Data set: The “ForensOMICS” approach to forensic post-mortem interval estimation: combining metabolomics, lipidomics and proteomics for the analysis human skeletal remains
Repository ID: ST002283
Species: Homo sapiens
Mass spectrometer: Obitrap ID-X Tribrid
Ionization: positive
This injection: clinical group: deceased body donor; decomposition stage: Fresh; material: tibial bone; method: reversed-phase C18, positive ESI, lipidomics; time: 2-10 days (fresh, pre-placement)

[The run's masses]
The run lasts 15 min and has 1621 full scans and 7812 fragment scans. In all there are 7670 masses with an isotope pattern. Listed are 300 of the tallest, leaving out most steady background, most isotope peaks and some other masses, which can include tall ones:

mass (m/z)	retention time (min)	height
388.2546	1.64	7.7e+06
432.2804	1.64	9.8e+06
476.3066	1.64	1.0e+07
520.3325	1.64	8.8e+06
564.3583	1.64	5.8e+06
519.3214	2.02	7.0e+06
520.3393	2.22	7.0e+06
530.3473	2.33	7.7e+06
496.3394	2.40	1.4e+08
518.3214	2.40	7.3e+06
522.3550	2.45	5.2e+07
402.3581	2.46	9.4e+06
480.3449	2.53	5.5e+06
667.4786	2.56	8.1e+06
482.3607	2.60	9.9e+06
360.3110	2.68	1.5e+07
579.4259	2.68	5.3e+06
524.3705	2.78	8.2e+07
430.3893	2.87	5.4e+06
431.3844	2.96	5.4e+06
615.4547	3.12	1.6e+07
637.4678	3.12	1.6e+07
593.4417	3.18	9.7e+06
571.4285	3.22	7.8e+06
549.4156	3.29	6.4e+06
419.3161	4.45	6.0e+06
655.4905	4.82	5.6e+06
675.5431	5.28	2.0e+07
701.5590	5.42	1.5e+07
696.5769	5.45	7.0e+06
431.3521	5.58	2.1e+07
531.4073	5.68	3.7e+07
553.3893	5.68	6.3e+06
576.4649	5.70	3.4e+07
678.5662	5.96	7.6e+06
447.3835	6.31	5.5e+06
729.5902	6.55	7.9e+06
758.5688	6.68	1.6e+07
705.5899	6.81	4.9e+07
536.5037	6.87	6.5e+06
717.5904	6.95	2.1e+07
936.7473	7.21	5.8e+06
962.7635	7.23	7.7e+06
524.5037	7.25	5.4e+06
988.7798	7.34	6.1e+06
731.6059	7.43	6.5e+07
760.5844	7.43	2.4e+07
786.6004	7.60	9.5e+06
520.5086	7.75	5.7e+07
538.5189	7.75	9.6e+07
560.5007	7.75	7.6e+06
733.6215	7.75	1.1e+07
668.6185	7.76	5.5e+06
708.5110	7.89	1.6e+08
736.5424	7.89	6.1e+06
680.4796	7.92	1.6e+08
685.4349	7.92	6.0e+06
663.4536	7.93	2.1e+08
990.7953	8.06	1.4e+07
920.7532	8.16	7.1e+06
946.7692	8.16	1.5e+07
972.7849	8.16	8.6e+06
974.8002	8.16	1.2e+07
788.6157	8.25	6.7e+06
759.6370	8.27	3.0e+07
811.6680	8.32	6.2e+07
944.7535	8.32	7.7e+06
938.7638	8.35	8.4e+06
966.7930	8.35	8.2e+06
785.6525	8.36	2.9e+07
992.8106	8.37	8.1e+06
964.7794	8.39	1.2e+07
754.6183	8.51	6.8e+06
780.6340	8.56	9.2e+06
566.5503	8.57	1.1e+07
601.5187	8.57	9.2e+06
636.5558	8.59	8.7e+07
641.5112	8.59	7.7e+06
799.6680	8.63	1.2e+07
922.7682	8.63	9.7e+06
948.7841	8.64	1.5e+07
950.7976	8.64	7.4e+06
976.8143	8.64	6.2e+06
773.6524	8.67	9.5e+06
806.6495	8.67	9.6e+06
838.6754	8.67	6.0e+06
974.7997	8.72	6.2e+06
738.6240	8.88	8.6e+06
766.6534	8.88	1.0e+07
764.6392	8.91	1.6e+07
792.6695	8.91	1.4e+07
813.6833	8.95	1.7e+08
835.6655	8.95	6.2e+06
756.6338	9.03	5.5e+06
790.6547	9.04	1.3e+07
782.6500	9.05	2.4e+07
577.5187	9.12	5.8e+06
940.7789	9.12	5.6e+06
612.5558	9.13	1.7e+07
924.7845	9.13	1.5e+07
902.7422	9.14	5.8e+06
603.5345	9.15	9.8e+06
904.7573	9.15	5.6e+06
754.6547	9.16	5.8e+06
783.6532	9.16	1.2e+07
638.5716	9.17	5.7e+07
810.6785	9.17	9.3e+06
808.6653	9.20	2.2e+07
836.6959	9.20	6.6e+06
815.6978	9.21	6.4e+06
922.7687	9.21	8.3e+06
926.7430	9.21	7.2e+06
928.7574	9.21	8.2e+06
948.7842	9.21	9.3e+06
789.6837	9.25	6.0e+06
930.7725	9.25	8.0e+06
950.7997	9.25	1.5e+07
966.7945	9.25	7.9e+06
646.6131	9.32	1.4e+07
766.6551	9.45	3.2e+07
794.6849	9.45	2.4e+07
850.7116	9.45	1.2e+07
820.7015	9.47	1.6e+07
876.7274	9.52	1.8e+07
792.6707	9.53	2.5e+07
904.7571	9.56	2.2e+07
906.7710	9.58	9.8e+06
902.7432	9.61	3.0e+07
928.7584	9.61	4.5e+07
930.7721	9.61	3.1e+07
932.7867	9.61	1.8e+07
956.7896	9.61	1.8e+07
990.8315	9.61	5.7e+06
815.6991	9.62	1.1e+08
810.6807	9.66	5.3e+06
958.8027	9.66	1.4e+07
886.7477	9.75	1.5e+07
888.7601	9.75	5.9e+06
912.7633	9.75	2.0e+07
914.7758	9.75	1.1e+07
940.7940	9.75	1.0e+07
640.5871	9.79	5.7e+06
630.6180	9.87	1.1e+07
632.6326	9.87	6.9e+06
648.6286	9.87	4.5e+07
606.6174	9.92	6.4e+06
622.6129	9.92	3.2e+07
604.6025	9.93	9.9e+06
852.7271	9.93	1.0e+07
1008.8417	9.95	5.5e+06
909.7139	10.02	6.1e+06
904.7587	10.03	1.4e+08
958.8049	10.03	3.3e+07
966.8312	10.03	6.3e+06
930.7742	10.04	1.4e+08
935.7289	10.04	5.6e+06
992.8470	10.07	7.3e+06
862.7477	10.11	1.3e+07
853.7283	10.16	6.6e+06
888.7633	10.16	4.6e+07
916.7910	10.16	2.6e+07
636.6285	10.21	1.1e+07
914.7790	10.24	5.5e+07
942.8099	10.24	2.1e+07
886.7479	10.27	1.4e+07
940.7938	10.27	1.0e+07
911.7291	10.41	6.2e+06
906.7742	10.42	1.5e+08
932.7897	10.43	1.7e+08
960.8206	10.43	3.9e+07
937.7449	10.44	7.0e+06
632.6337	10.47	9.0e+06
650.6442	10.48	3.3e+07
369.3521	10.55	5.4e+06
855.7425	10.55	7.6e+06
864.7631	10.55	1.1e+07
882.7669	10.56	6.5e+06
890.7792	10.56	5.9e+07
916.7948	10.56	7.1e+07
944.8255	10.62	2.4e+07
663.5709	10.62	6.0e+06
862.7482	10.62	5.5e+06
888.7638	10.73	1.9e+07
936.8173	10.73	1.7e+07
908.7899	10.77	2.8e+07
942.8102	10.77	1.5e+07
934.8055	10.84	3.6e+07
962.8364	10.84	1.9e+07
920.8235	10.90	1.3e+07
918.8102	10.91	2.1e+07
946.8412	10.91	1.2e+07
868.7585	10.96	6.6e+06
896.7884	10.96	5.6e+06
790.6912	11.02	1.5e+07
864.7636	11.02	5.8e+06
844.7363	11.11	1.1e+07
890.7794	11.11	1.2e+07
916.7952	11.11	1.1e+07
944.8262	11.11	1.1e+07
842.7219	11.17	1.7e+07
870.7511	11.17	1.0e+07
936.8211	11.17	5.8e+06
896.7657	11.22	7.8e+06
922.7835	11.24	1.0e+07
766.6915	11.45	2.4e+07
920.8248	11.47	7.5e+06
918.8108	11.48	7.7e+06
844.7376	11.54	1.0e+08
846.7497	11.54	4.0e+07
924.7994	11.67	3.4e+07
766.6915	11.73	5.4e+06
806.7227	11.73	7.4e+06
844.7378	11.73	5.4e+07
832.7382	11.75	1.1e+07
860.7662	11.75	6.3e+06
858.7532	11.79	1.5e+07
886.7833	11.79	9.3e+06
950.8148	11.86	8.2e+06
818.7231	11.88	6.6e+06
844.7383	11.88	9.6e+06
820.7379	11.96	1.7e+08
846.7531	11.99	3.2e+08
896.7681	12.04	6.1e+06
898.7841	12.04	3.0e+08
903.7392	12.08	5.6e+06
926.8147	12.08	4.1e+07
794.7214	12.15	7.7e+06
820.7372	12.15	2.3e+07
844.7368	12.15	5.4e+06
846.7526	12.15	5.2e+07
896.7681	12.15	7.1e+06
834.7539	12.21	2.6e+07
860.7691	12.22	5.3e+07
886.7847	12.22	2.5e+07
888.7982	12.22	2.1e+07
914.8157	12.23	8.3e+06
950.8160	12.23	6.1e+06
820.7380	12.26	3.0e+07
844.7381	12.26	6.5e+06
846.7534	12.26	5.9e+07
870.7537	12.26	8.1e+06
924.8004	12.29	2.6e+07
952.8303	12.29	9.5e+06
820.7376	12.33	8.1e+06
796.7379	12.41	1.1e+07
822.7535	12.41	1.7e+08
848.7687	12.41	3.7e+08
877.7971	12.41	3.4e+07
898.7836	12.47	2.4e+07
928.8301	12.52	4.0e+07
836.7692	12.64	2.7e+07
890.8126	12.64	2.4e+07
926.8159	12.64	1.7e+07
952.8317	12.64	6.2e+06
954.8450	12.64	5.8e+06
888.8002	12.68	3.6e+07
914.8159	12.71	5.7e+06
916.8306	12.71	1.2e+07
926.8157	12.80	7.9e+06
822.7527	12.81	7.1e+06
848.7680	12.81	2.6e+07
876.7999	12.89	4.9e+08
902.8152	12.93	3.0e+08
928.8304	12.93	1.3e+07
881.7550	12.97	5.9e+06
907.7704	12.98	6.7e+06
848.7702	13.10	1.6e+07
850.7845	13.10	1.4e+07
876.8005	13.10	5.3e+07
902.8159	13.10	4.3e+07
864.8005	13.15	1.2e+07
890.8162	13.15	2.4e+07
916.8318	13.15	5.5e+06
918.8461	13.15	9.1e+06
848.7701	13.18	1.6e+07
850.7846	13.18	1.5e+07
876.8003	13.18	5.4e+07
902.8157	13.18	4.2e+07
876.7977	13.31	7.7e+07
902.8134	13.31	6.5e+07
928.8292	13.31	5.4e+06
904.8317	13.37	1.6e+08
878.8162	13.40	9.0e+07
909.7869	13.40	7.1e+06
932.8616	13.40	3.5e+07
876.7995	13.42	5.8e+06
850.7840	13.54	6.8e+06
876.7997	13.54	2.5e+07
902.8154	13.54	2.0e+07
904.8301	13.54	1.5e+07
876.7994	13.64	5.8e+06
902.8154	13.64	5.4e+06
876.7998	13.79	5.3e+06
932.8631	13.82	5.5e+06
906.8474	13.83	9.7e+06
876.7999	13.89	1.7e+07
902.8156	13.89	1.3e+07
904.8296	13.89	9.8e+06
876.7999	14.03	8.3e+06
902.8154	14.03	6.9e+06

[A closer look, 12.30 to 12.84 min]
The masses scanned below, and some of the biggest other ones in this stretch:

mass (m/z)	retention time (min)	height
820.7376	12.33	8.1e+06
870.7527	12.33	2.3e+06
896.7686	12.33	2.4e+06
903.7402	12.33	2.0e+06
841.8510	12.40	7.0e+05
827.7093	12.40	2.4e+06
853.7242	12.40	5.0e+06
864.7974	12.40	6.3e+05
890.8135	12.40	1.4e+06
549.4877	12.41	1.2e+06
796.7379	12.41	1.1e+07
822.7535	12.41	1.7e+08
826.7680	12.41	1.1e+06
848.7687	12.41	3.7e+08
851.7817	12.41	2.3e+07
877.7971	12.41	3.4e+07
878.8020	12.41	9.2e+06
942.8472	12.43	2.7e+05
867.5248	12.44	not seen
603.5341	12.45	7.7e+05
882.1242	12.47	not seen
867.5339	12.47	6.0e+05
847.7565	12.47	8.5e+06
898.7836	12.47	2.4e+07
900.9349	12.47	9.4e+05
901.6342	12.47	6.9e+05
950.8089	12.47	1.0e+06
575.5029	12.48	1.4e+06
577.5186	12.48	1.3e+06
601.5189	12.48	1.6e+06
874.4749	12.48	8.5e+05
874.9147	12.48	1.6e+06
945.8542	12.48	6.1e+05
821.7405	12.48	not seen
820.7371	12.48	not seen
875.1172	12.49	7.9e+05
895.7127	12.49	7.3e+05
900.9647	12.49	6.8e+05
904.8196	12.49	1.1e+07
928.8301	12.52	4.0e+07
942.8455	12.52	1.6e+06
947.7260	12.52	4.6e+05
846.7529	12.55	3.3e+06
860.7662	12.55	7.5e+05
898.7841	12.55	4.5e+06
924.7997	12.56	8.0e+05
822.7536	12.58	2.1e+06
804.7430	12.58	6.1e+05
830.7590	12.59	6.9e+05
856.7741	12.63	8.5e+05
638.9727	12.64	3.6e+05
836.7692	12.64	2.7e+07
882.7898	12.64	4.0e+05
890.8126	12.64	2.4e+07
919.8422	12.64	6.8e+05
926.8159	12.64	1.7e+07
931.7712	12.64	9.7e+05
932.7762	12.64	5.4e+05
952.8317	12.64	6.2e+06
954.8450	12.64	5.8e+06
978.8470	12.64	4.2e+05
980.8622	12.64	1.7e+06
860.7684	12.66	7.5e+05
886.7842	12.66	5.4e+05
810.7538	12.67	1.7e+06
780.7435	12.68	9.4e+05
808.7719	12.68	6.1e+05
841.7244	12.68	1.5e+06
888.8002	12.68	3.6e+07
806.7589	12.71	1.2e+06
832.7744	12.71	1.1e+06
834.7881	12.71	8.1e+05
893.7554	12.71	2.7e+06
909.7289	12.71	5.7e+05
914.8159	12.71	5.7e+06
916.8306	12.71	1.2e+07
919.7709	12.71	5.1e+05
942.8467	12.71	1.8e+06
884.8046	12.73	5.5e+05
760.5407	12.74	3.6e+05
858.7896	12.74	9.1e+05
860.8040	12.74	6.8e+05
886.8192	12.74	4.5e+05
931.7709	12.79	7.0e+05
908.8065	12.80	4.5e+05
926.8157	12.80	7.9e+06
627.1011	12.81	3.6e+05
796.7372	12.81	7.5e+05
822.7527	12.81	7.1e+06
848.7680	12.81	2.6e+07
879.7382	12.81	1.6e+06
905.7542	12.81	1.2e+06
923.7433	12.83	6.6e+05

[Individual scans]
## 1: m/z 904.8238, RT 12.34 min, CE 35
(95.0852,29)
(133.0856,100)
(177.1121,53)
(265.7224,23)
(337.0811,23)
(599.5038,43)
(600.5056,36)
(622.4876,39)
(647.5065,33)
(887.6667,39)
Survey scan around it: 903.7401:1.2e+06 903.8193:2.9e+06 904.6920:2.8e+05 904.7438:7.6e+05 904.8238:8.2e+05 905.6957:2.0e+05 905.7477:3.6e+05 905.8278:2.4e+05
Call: Ion formula C57H108NO6+; adduct and structure open. What was isolated is the M+2 isotope of that ion. The spectrum may be mixed.

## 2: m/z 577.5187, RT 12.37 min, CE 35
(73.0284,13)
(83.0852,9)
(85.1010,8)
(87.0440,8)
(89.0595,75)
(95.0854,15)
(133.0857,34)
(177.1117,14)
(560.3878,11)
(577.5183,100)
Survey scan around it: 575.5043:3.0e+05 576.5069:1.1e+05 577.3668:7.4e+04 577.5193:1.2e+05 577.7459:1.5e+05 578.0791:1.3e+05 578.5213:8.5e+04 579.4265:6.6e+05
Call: Ion formula C37H69O4+; adduct and structure open. A better scan would help confirm this. The spectrum may be mixed.
Peak formulas, by exact mass: 577.5183: C37H69O4+ (precursor); 95.0854: C7H11+; 87.0440: C4H7O2+; 85.1010: C6H13+; 83.0852: C6H11+; 73.0284: C3H5O2+

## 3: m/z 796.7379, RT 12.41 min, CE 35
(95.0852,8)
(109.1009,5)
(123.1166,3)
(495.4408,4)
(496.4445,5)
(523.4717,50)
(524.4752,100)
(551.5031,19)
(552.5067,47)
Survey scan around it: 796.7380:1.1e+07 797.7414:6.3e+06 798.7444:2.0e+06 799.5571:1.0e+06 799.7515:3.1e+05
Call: triacylglycerol; TG 46:0; C49H94O6; [M+NH4]+. Only the total of carbons and double bonds is known.
Peak formulas, by exact mass: 551.5031: C35H67O4+; 523.4717: C33H63O4+; 109.1009: C8H13+; 95.0852: C7H11+

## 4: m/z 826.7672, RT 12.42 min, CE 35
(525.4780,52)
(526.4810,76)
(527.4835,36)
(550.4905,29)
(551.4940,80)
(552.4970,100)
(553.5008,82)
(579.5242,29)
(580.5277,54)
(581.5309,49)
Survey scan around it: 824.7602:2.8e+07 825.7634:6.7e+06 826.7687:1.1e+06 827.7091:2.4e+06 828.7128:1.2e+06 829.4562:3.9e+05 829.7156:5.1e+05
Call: No formula scored well. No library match.

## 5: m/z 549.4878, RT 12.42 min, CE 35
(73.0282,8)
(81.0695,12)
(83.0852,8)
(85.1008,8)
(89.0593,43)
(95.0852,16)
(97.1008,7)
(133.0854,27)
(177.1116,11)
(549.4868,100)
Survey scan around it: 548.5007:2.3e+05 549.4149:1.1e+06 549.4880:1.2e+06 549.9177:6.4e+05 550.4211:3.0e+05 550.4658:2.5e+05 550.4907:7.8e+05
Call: Tentative composition C35H65O4+. The call may need more than this one scan. The spectrum may be mixed.
Peak formulas, by exact mass: 549.4868: C35H65O4+ (precursor); 97.1008: C7H13+; 95.0852: C7H11+; 85.1008: C6H13+; 83.0852: C6H11+; 81.0695: C6H9+; 73.0282: C3H5O2+

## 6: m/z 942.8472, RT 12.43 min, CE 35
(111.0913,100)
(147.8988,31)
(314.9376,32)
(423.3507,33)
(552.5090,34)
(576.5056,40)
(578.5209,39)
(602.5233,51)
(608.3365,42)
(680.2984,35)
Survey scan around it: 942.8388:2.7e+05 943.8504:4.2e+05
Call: Small ions: 111.0913 C6H11N2+. No formula scored well. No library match.

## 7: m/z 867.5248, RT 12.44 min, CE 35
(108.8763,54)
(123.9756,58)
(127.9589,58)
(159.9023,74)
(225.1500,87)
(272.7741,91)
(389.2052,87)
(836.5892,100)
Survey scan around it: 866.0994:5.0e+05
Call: Tentative composition C48H76NaO12+. A better scan would help confirm this. Some main peaks are unassigned, so the spectrum may be mixed.

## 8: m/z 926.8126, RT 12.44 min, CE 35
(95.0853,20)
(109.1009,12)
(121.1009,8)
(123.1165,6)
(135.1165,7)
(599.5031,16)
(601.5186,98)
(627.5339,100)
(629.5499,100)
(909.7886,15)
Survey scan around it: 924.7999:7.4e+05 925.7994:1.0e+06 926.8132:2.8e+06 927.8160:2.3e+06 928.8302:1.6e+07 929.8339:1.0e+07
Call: [M+NH4]+ of TG 56:5, C59H104O6 (rule-based lipid annotation).
Peak formulas, by exact mass: 909.7886: C59H105O6+ (loss of NH3); 629.5499: C41H73O4+; 627.5339: C41H71O4+; 601.5186: C39H69O4+; 599.5031: C39H67O4+; 135.1165: C10H15+; 123.1165: C9H15+; 121.1009: C9H13+; 109.1009: C8H13+; 95.0853: C7H11+

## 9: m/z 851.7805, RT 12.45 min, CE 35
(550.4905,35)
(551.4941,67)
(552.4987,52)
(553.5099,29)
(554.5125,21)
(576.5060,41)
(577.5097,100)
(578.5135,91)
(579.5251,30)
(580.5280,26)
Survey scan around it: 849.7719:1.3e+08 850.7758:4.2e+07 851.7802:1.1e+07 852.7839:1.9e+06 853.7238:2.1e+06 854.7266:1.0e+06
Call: Ion formula C52H103N2O6+; adduct and structure open. This ion alone may not settle the call.

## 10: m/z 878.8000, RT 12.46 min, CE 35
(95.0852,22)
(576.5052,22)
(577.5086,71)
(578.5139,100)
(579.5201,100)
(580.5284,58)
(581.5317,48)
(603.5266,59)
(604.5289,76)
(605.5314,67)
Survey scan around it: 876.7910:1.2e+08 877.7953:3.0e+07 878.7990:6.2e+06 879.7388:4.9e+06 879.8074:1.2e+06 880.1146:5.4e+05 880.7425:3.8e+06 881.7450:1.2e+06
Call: Small ions: 95.0852 C7H11+. No formula scored well. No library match.

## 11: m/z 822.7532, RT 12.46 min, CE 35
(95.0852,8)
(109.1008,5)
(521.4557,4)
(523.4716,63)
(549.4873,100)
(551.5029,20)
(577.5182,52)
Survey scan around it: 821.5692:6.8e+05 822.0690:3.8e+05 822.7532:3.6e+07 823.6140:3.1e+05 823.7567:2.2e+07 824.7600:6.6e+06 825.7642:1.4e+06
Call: Level 3: TG 48:1 | C51H96O6 | [M+NH4]+.
Peak formulas, by exact mass: 577.5182: C37H69O4+; 551.5029: C35H67O4+; 549.4873: C35H65O4+; 523.4716: C33H63O4+; 521.4557: C33H61O4+; 109.1008: C8H13+; 95.0852: C7H11+

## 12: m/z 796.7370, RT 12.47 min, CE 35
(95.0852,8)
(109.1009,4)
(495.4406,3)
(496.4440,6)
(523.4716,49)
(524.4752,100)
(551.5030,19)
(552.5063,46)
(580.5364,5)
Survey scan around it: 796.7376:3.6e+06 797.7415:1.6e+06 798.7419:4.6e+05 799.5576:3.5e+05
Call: Lipid: TG 46:0 (C49H94O6, [M+NH4]+).
Peak formulas, by exact mass: 551.5030: C35H67O4+; 523.4716: C33H63O4+; 109.1009: C8H13+; 95.0852: C7H11+

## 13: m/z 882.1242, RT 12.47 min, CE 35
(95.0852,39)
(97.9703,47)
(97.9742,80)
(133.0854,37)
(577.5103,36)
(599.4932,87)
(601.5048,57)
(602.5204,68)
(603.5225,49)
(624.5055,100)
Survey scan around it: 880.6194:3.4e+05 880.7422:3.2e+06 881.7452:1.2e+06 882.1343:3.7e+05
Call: Small ions: 133.0854 C6H13O3+, 95.0852 C7H11+. Possible markers: 133.0854 (polyethylene glycol unit). No formula scored well. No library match.

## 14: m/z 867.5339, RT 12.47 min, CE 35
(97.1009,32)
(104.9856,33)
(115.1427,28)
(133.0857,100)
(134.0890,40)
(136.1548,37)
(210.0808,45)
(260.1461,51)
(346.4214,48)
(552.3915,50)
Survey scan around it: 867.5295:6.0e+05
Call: Small ions: 133.0857 C6H13O3+, 97.1009 C7H13+. Possible markers: 133.0857 (polyethylene glycol unit). No formula scored well. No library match.

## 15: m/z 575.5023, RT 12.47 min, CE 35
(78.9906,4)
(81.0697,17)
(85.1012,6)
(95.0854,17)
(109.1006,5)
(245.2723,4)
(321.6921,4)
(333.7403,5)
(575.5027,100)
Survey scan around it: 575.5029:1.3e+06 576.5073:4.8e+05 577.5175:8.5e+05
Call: Tentative composition C37H67O4+.
Peak formulas, by exact mass: 575.5027: C37H67O4+ (precursor); 109.1006: C8H13+; 95.0854: C7H11+; 85.1012: C6H13+; 81.0697: C6H9+

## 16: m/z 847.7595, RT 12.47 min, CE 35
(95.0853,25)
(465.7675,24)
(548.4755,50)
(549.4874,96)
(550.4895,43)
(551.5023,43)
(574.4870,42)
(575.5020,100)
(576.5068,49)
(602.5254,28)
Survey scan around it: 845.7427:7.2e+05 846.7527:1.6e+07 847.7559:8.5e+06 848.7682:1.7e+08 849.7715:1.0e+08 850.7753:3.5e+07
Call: Tentative composition C53H100NO6+. What was isolated is the M+1 isotope of that ion.

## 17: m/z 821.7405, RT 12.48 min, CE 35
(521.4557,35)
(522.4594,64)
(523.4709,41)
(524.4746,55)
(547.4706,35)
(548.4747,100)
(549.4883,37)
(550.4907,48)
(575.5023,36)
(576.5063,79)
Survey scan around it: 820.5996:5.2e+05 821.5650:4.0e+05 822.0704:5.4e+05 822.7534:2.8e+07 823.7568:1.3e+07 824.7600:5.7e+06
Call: Ion formula C51H98NO6+; adduct and structure open. What was isolated is the M+1 isotope of that ion.

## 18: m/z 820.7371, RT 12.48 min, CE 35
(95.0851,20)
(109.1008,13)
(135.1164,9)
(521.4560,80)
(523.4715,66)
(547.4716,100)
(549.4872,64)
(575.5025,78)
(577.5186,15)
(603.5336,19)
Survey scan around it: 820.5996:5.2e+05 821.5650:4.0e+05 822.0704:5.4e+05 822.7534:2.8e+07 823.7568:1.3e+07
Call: Lipid: TG 48:2 (C51H94O6, [M+NH4]+).
Peak formulas, by exact mass: 603.5336: C39H71O4+; 577.5186: C37H69O4+; 575.5025: C37H67O4+; 549.4872: C35H65O4+; 547.4716: C35H63O4+; 523.4715: C33H63O4+; 521.4560: C33H61O4+; 135.1164: C10H15+; 109.1008: C8H13+; 95.0851: C7H11+

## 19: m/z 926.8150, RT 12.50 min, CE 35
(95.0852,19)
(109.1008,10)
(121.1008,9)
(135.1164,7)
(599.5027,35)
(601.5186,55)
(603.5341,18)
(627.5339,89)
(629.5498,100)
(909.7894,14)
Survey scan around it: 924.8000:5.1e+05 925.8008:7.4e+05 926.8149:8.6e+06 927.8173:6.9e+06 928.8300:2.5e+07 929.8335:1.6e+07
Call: triacylglycerol; TG 56:5; C59H104O6; [M+NH4]+.
Peak formulas, by exact mass: 909.7894: C59H105O6+ (loss of NH3); 629.5498: C41H73O4+; 627.5339: C41H71O4+; 603.5341: C39H71O4+; 601.5186: C39H69O4+; 599.5027: C39H67O4+; 135.1164: C10H15+; 121.1008: C9H13+; 109.1008: C8H13+; 95.0852: C7H11+

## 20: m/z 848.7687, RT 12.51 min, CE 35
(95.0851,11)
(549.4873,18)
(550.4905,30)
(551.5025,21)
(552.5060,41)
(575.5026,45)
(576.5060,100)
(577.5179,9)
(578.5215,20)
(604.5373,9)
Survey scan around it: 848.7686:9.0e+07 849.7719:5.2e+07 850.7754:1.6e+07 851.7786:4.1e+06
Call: Lipid: TG 50:2 (C53H98O6, [M+NH4]+).
Peak formulas, by exact mass: 577.5179: C37H69O4+; 575.5026: C37H67O4+; 551.5025: C35H67O4+; 549.4873: C35H65O4+; 95.0851: C7H11+

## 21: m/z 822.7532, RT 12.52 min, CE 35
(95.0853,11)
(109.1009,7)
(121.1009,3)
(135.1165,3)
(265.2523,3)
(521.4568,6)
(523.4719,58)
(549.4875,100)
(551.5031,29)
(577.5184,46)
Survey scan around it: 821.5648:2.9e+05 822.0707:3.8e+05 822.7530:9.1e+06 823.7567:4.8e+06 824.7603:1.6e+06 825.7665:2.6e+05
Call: triacylglycerol; TG 48:1; C51H96O6; [M+NH4]+.
Peak formulas, by exact mass: 577.5184: C37H69O4+; 551.5031: C35H67O4+; 549.4875: C35H65O4+; 523.4719: C33H63O4+; 521.4568: C33H61O4+; 109.1009: C8H13+; 95.0853: C7H11+

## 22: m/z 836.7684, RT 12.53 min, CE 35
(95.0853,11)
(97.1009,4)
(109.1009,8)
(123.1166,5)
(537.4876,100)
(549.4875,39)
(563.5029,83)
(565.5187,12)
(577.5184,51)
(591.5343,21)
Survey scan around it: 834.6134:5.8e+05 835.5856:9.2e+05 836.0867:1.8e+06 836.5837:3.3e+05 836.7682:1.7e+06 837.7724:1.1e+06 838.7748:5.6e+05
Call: Level 3: TG 49:1 | C52H98O6 | [M+NH4]+.
Peak formulas, by exact mass: 591.5343: C38H71O4+; 577.5184: C37H69O4+; 565.5187: C36H69O4+; 563.5029: C36H67O4+; 549.4875: C35H65O4+; 537.4876: C34H65O4+; 123.1166: C9H15+; 109.1009: C8H13+; 97.1009: C7H13+; 95.0853: C7H11+

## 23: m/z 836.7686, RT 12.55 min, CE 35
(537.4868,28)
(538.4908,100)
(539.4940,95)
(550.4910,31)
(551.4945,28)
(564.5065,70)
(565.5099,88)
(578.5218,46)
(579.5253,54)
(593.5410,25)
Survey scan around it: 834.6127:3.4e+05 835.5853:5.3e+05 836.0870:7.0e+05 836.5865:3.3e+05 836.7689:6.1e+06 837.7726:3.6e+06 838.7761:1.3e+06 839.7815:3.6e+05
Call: Lipid: TG 49:1 (C52H98O6, [M+NH4]+).
Peak formulas, by exact mass: 537.4868: C34H65O4+

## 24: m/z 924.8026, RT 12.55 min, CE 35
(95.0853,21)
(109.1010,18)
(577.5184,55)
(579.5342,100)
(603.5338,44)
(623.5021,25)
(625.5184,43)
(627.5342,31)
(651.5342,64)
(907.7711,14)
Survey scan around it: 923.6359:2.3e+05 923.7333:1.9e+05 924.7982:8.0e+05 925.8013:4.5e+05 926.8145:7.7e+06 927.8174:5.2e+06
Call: [M+NH4]+ of TG 56:6, C59H102O6 (rule-based lipid annotation).
Peak formulas, by exact mass: 907.7711: C59H103O6+ (loss of NH3); 651.5342: C43H71O4+; 627.5342: C41H71O4+; 625.5184: C41H69O4+; 623.5021: C41H67O4+; 603.5338: C39H71O4+; 579.5342: C37H71O4+; 577.5184: C37H69O4+; 109.1010: C8H13+; 95.0853: C7H11+

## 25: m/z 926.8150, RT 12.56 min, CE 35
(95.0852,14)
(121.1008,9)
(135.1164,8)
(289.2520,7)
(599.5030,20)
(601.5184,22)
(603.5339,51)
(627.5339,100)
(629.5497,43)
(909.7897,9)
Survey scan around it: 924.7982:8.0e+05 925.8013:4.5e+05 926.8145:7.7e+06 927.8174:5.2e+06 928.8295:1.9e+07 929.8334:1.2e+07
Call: [M+NH4]+ of TG 56:5, C59H104O6 (rule-based lipid annotation).
Peak formulas, by exact mass: 909.7897: C59H105O6+ (loss of NH3); 629.5497: C41H73O4+; 627.5339: C41H71O4+; 603.5339: C39H71O4+; 601.5184: C39H69O4+; 599.5030: C39H67O4+; 289.2520: C20H33O+; 135.1164: C10H15+; 121.1008: C9H13+; 95.0852: C7H11+

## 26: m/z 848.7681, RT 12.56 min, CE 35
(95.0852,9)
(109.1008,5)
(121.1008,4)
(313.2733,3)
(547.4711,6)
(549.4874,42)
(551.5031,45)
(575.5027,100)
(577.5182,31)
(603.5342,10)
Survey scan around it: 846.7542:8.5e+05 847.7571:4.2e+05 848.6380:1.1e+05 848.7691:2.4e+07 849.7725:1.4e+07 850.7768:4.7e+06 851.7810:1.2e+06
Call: Level 3: TG 50:2 | C53H98O6 | [M+NH4]+.
Peak formulas, by exact mass: 603.5342: C39H71O4+; 577.5182: C37H69O4+; 575.5027: C37H67O4+; 551.5031: C35H67O4+; 549.4874: C35H65O4+; 547.4711: C35H63O4+; 109.1008: C8H13+; 95.0852: C7H11+

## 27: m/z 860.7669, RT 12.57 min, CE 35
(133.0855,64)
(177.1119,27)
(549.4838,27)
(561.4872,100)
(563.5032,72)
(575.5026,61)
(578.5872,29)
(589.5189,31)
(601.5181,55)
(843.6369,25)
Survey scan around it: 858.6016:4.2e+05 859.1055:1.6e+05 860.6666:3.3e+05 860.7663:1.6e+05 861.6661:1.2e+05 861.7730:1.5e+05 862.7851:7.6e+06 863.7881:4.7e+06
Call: Ion formula C54H102NO6+; adduct and structure open.
Peak formulas, by exact mass: 601.5181: C39H69O4+; 589.5189: C38H69O4+; 578.5872: C38H76NO2+; 575.5026: C37H67O4+; 563.5032: C36H67O4+; 561.4872: C36H65O4+

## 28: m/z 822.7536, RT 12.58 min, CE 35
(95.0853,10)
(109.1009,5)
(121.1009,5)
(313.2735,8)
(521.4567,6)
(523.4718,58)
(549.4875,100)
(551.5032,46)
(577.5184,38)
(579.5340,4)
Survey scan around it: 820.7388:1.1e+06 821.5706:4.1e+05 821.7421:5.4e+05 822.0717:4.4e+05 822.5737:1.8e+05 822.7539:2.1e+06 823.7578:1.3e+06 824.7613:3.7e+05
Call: [M+NH4]+ of TG 48:1, C51H96O6 (rule-based lipid annotation).
Peak formulas, by exact mass: 579.5340: C37H71O4+; 577.5184: C37H69O4+; 551.5032: C35H67O4+; 549.4875: C35H65O4+; 523.4718: C33H63O4+; 521.4567: C33H61O4+; 313.2735: C19H37O3+; 121.1009: C9H13+; 109.1009: C8H13+; 95.0853: C7H11+

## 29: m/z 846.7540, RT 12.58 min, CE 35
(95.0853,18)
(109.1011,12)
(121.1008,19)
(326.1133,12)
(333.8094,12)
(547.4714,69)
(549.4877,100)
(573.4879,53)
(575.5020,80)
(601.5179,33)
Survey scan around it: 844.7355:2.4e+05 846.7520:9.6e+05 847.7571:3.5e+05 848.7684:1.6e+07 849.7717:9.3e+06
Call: Level 3: TG 50:3 | C53H96O6 | [M+NH4]+.
Peak formulas, by exact mass: 601.5179: C39H69O4+; 575.5020: C37H67O4+; 573.4879: C37H65O4+; 549.4877: C35H65O4+; 547.4714: C35H63O4+; 121.1008: C9H13+; 109.1011: C8H13+; 95.0853: C7H11+

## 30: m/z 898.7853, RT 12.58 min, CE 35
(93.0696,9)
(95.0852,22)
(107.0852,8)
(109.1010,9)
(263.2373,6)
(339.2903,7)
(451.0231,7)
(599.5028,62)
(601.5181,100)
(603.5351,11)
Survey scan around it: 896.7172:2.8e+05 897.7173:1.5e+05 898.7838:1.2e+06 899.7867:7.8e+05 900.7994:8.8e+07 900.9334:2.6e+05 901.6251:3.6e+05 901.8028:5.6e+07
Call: Lipid: TG 54:5 (C57H100O6, [M+NH4]+).
Peak formulas, by exact mass: 603.5351: C39H71O4+; 601.5181: C39H69O4+; 599.5028: C39H67O4+; 263.2373: C18H31O+; 109.1010: C8H13+; 107.0852: C8H11+; 95.0852: C7H11+; 93.0696: C7H9+

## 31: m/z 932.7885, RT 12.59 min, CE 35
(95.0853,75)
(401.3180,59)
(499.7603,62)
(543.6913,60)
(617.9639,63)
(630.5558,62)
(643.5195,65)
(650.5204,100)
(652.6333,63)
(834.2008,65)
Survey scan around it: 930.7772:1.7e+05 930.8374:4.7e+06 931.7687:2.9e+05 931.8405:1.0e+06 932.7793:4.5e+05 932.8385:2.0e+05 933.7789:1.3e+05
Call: Ion formula C57H106NO8+; adduct and structure open. A better scan would help confirm this.

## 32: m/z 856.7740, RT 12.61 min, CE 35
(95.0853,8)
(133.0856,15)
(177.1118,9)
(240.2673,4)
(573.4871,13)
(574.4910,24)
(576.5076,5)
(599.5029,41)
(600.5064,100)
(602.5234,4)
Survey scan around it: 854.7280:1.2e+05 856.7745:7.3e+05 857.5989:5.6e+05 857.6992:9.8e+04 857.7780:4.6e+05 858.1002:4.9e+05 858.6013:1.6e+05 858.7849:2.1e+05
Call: Tentative composition C53H103NNaO5+. This ion alone may not settle the call.
Peak formulas, by exact mass: 240.2673: C16H34N+; 95.0853: C7H11+

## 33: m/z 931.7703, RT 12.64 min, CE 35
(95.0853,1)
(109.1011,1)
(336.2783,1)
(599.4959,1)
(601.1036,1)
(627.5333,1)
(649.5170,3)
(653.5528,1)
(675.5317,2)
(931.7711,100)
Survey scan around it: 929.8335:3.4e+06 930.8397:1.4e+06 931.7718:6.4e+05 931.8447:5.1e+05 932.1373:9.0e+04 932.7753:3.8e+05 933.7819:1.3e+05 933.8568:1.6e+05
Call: Appears at about the same time as scan 8, and the two masses fit one molecule, C59H104O6, as [M+NH4]+ there and [M+Na]+ here. The ion is then C59H104NaO6+.
Peak formulas, by exact mass: 931.7711: C59H104NaO6+ (precursor); 675.5317: C43H72NaO4+; 627.5333: C41H71O4+; 109.1011: C8H13+; 95.0853: C7H11+

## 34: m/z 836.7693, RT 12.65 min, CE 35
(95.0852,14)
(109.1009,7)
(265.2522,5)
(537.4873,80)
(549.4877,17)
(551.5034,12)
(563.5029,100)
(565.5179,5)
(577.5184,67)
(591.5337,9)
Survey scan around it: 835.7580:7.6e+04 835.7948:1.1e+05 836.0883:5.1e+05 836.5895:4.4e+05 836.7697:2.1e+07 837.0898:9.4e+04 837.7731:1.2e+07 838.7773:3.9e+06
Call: [M+NH4]+ of TG 49:1, C52H98O6 (rule-based lipid annotation). Only the total of carbons and double bonds is known.
Peak formulas, by exact mass: 591.5337: C38H71O4+; 577.5184: C37H69O4+; 565.5179: C36H69O4+; 563.5029: C36H67O4+; 551.5034: C35H67O4+; 549.4877: C35H65O4+; 537.4873: C34H65O4+; 265.2522: C18H33O+; 109.1009: C8H13+; 95.0852: C7H11+

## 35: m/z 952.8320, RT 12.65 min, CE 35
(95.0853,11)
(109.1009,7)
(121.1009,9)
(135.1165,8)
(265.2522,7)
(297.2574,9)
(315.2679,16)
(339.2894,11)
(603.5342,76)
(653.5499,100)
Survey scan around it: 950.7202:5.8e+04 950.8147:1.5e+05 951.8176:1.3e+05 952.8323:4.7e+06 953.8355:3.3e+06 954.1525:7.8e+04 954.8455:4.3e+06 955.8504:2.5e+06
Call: triacylglycerol; TG 58:6; C61H106O6; [M+NH4]+.
Peak formulas, by exact mass: 653.5499: C43H73O4+; 603.5342: C39H71O4+; 339.2894: C21H39O3+; 315.2679: C22H35O+; 297.2574: C22H33+; 265.2522: C18H33O+; 135.1165: C10H15+; 121.1009: C9H13+; 109.1009: C8H13+; 95.0853: C7H11+

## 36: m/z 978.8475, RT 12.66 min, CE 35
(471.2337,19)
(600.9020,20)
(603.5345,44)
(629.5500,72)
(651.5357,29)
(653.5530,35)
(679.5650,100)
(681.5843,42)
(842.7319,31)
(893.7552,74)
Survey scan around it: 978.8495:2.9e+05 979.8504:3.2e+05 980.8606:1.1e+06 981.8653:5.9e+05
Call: Ion formula C63H112NO6+; adduct and structure open.
Peak formulas, by exact mass: 893.7552: C58H101O6+ (loss of C5H11N); 842.7319: C54H98O6+•; 679.5650: C45H75O4+; 629.5500: C41H73O4+; 603.5345: C39H71O4+

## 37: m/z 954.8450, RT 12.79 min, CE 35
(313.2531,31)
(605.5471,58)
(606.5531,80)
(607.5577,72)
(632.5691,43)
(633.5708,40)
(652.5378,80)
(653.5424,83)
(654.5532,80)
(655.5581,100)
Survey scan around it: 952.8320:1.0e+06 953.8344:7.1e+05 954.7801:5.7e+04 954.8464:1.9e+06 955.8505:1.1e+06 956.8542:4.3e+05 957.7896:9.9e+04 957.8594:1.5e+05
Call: Ion formula C61H112NO6+; adduct and structure open.

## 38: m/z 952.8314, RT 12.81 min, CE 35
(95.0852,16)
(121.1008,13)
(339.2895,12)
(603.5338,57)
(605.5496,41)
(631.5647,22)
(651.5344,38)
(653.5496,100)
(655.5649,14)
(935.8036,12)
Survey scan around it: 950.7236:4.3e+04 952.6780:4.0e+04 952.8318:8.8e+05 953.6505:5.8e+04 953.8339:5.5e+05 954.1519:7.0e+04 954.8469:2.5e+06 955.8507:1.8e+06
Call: Ion C61H110NO6+, likely [M+NH4]+ of C61H106O6; structure open. A better scan would help confirm this.
Peak formulas, by exact mass: 935.8036: C61H107O6+ (loss of NH3); 655.5649: C43H75O4+; 653.5496: C43H73O4+; 651.5344: C43H71O4+; 631.5647: C41H75O4+; 605.5496: C39H73O4+; 603.5338: C39H71O4+; 339.2895: C21H39O3+; 121.1008: C9H13+; 95.0852: C7H11+

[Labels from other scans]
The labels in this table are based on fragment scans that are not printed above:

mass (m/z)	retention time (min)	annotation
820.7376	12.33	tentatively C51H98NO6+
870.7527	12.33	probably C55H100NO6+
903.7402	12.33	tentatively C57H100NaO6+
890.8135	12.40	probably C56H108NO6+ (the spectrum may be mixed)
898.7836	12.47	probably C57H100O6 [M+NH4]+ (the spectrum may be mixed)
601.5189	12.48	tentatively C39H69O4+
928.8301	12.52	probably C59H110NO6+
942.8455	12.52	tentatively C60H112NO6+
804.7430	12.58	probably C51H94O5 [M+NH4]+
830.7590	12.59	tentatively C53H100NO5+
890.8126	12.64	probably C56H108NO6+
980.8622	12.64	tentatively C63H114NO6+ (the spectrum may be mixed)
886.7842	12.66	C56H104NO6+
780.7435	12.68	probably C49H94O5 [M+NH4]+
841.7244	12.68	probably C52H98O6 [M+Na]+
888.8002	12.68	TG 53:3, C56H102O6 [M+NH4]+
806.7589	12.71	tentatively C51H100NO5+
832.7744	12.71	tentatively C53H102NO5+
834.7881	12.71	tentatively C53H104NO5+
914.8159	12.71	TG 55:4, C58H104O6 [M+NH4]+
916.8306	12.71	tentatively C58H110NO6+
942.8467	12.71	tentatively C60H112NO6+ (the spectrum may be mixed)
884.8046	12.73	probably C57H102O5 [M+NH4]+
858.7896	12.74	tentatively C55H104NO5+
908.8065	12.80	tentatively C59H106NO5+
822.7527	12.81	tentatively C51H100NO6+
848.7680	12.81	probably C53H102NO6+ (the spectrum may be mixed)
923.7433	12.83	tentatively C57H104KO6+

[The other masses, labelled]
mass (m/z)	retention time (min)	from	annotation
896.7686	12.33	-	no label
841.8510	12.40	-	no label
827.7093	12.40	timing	probably [M+Na]+ of the molecule that gives 822.7535 (TG 48:1)
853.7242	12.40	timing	probably [M+Na]+ of the molecule that gives 848.7687 (TG 50:2)
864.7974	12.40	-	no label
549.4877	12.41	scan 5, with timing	C35H65O4+, probably an in-source fragment of the molecule that gives 848.7687 (TG 50:2)
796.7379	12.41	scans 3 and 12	TG 46:0, C49H94O6 [M+NH4]+
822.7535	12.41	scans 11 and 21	TG 48:1, C51H96O6 [M+NH4]+
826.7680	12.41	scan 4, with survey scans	probably an isotope peak of 822.7535
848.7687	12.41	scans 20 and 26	TG 50:2, C53H98O6 [M+NH4]+
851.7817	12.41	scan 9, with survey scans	probably an isotope peak of 848.7687, and not the ion that its scan alone suggests
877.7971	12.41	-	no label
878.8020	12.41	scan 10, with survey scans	probably an isotope peak of 877.7971
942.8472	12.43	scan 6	no label
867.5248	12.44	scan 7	tentatively C48H76NaO12+ (the spectrum may be mixed) (not in the survey scan, so doubtful)
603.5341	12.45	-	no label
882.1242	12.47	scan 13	no label
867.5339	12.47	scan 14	no label
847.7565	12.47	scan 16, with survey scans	probably an isotope peak of 846.7528
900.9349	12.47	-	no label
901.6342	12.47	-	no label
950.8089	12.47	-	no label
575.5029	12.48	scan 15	tentatively C37H67O4+
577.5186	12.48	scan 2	probably C37H69O4+ (the spectrum may be mixed)
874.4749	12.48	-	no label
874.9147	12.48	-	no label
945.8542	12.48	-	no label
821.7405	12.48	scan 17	perhaps an isotope peak of C51H98NO6+ (not in the survey scan, so doubtful)
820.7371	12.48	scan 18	TG 48:2, C51H94O6 [M+NH4]+ (not in the survey scan, so doubtful)
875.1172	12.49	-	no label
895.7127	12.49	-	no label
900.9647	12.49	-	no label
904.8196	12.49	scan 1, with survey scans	probably an isotope peak of 900.7994
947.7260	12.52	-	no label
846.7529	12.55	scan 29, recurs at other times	TG 50:3, C53H96O6 [M+NH4]+ (perhaps background, or a peak's tail)
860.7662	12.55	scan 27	C54H102NO6+
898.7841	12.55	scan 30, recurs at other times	TG 54:5, C57H100O6 [M+NH4]+ (perhaps background, or a peak's tail)
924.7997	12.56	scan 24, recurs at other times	TG 56:6, C59H102O6 [M+NH4]+ (perhaps background, or a peak's tail)
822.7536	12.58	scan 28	TG 48:1, C51H96O6 [M+NH4]+
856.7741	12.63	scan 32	tentatively C53H103NNaO5+
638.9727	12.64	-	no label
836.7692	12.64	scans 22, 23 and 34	TG 49:1, C52H98O6 [M+NH4]+
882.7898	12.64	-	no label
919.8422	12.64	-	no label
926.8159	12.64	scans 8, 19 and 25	TG 56:5, C59H104O6 [M+NH4]+
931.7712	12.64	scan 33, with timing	probably [M+Na]+ of the molecule that gives 926.8159 (TG 56:5)
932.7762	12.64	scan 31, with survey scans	probably an isotope peak of 931.7712, and not the ion that its scan alone suggests
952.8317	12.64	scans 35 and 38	TG 58:6, C61H106O6 [M+NH4]+
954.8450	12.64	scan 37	probably C61H112NO6+
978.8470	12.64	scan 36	C63H112NO6+
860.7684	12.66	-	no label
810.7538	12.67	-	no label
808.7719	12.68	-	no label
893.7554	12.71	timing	probably [M+Na]+ of the molecule that gives 888.8002 (TG 53:3)
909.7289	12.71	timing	probably [M+K]+ of the molecule that gives 888.8002 (TG 53:3)
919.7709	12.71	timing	probably [M+Na]+ of the molecule that gives 914.8159 (TG 55:4)
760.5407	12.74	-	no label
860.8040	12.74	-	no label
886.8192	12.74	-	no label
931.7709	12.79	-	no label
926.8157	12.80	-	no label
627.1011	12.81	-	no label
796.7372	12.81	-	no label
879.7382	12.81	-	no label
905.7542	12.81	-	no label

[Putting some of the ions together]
- At 12.41 min, 3 masses probably come from one molecule, TG 50:2 (C53H98O6): 848.7687 [M+NH4]+, 853.7242 [M+Na]+ and 549.4877 fragment.
- At 12.41 min, 2 masses probably come from one molecule, TG 48:1 (C51H96O6): 822.7535 [M+NH4]+ and 827.7093 [M+Na]+.
- At 12.64 min, 2 masses probably come from one molecule, TG 56:5 (C59H104O6): 926.8159 [M+NH4]+ and 931.7712 [M+Na]+.
- At 12.68 min, 3 masses probably come from one molecule, TG 53:3 (C56H102O6): 888.8002 [M+NH4]+, 893.7554 [M+Na]+ and 909.7289 [M+K]+.
- At 12.71 min, 2 masses probably come from one molecule, TG 55:4 (C58H104O6): 914.8159 [M+NH4]+ and 919.7709 [M+Na]+.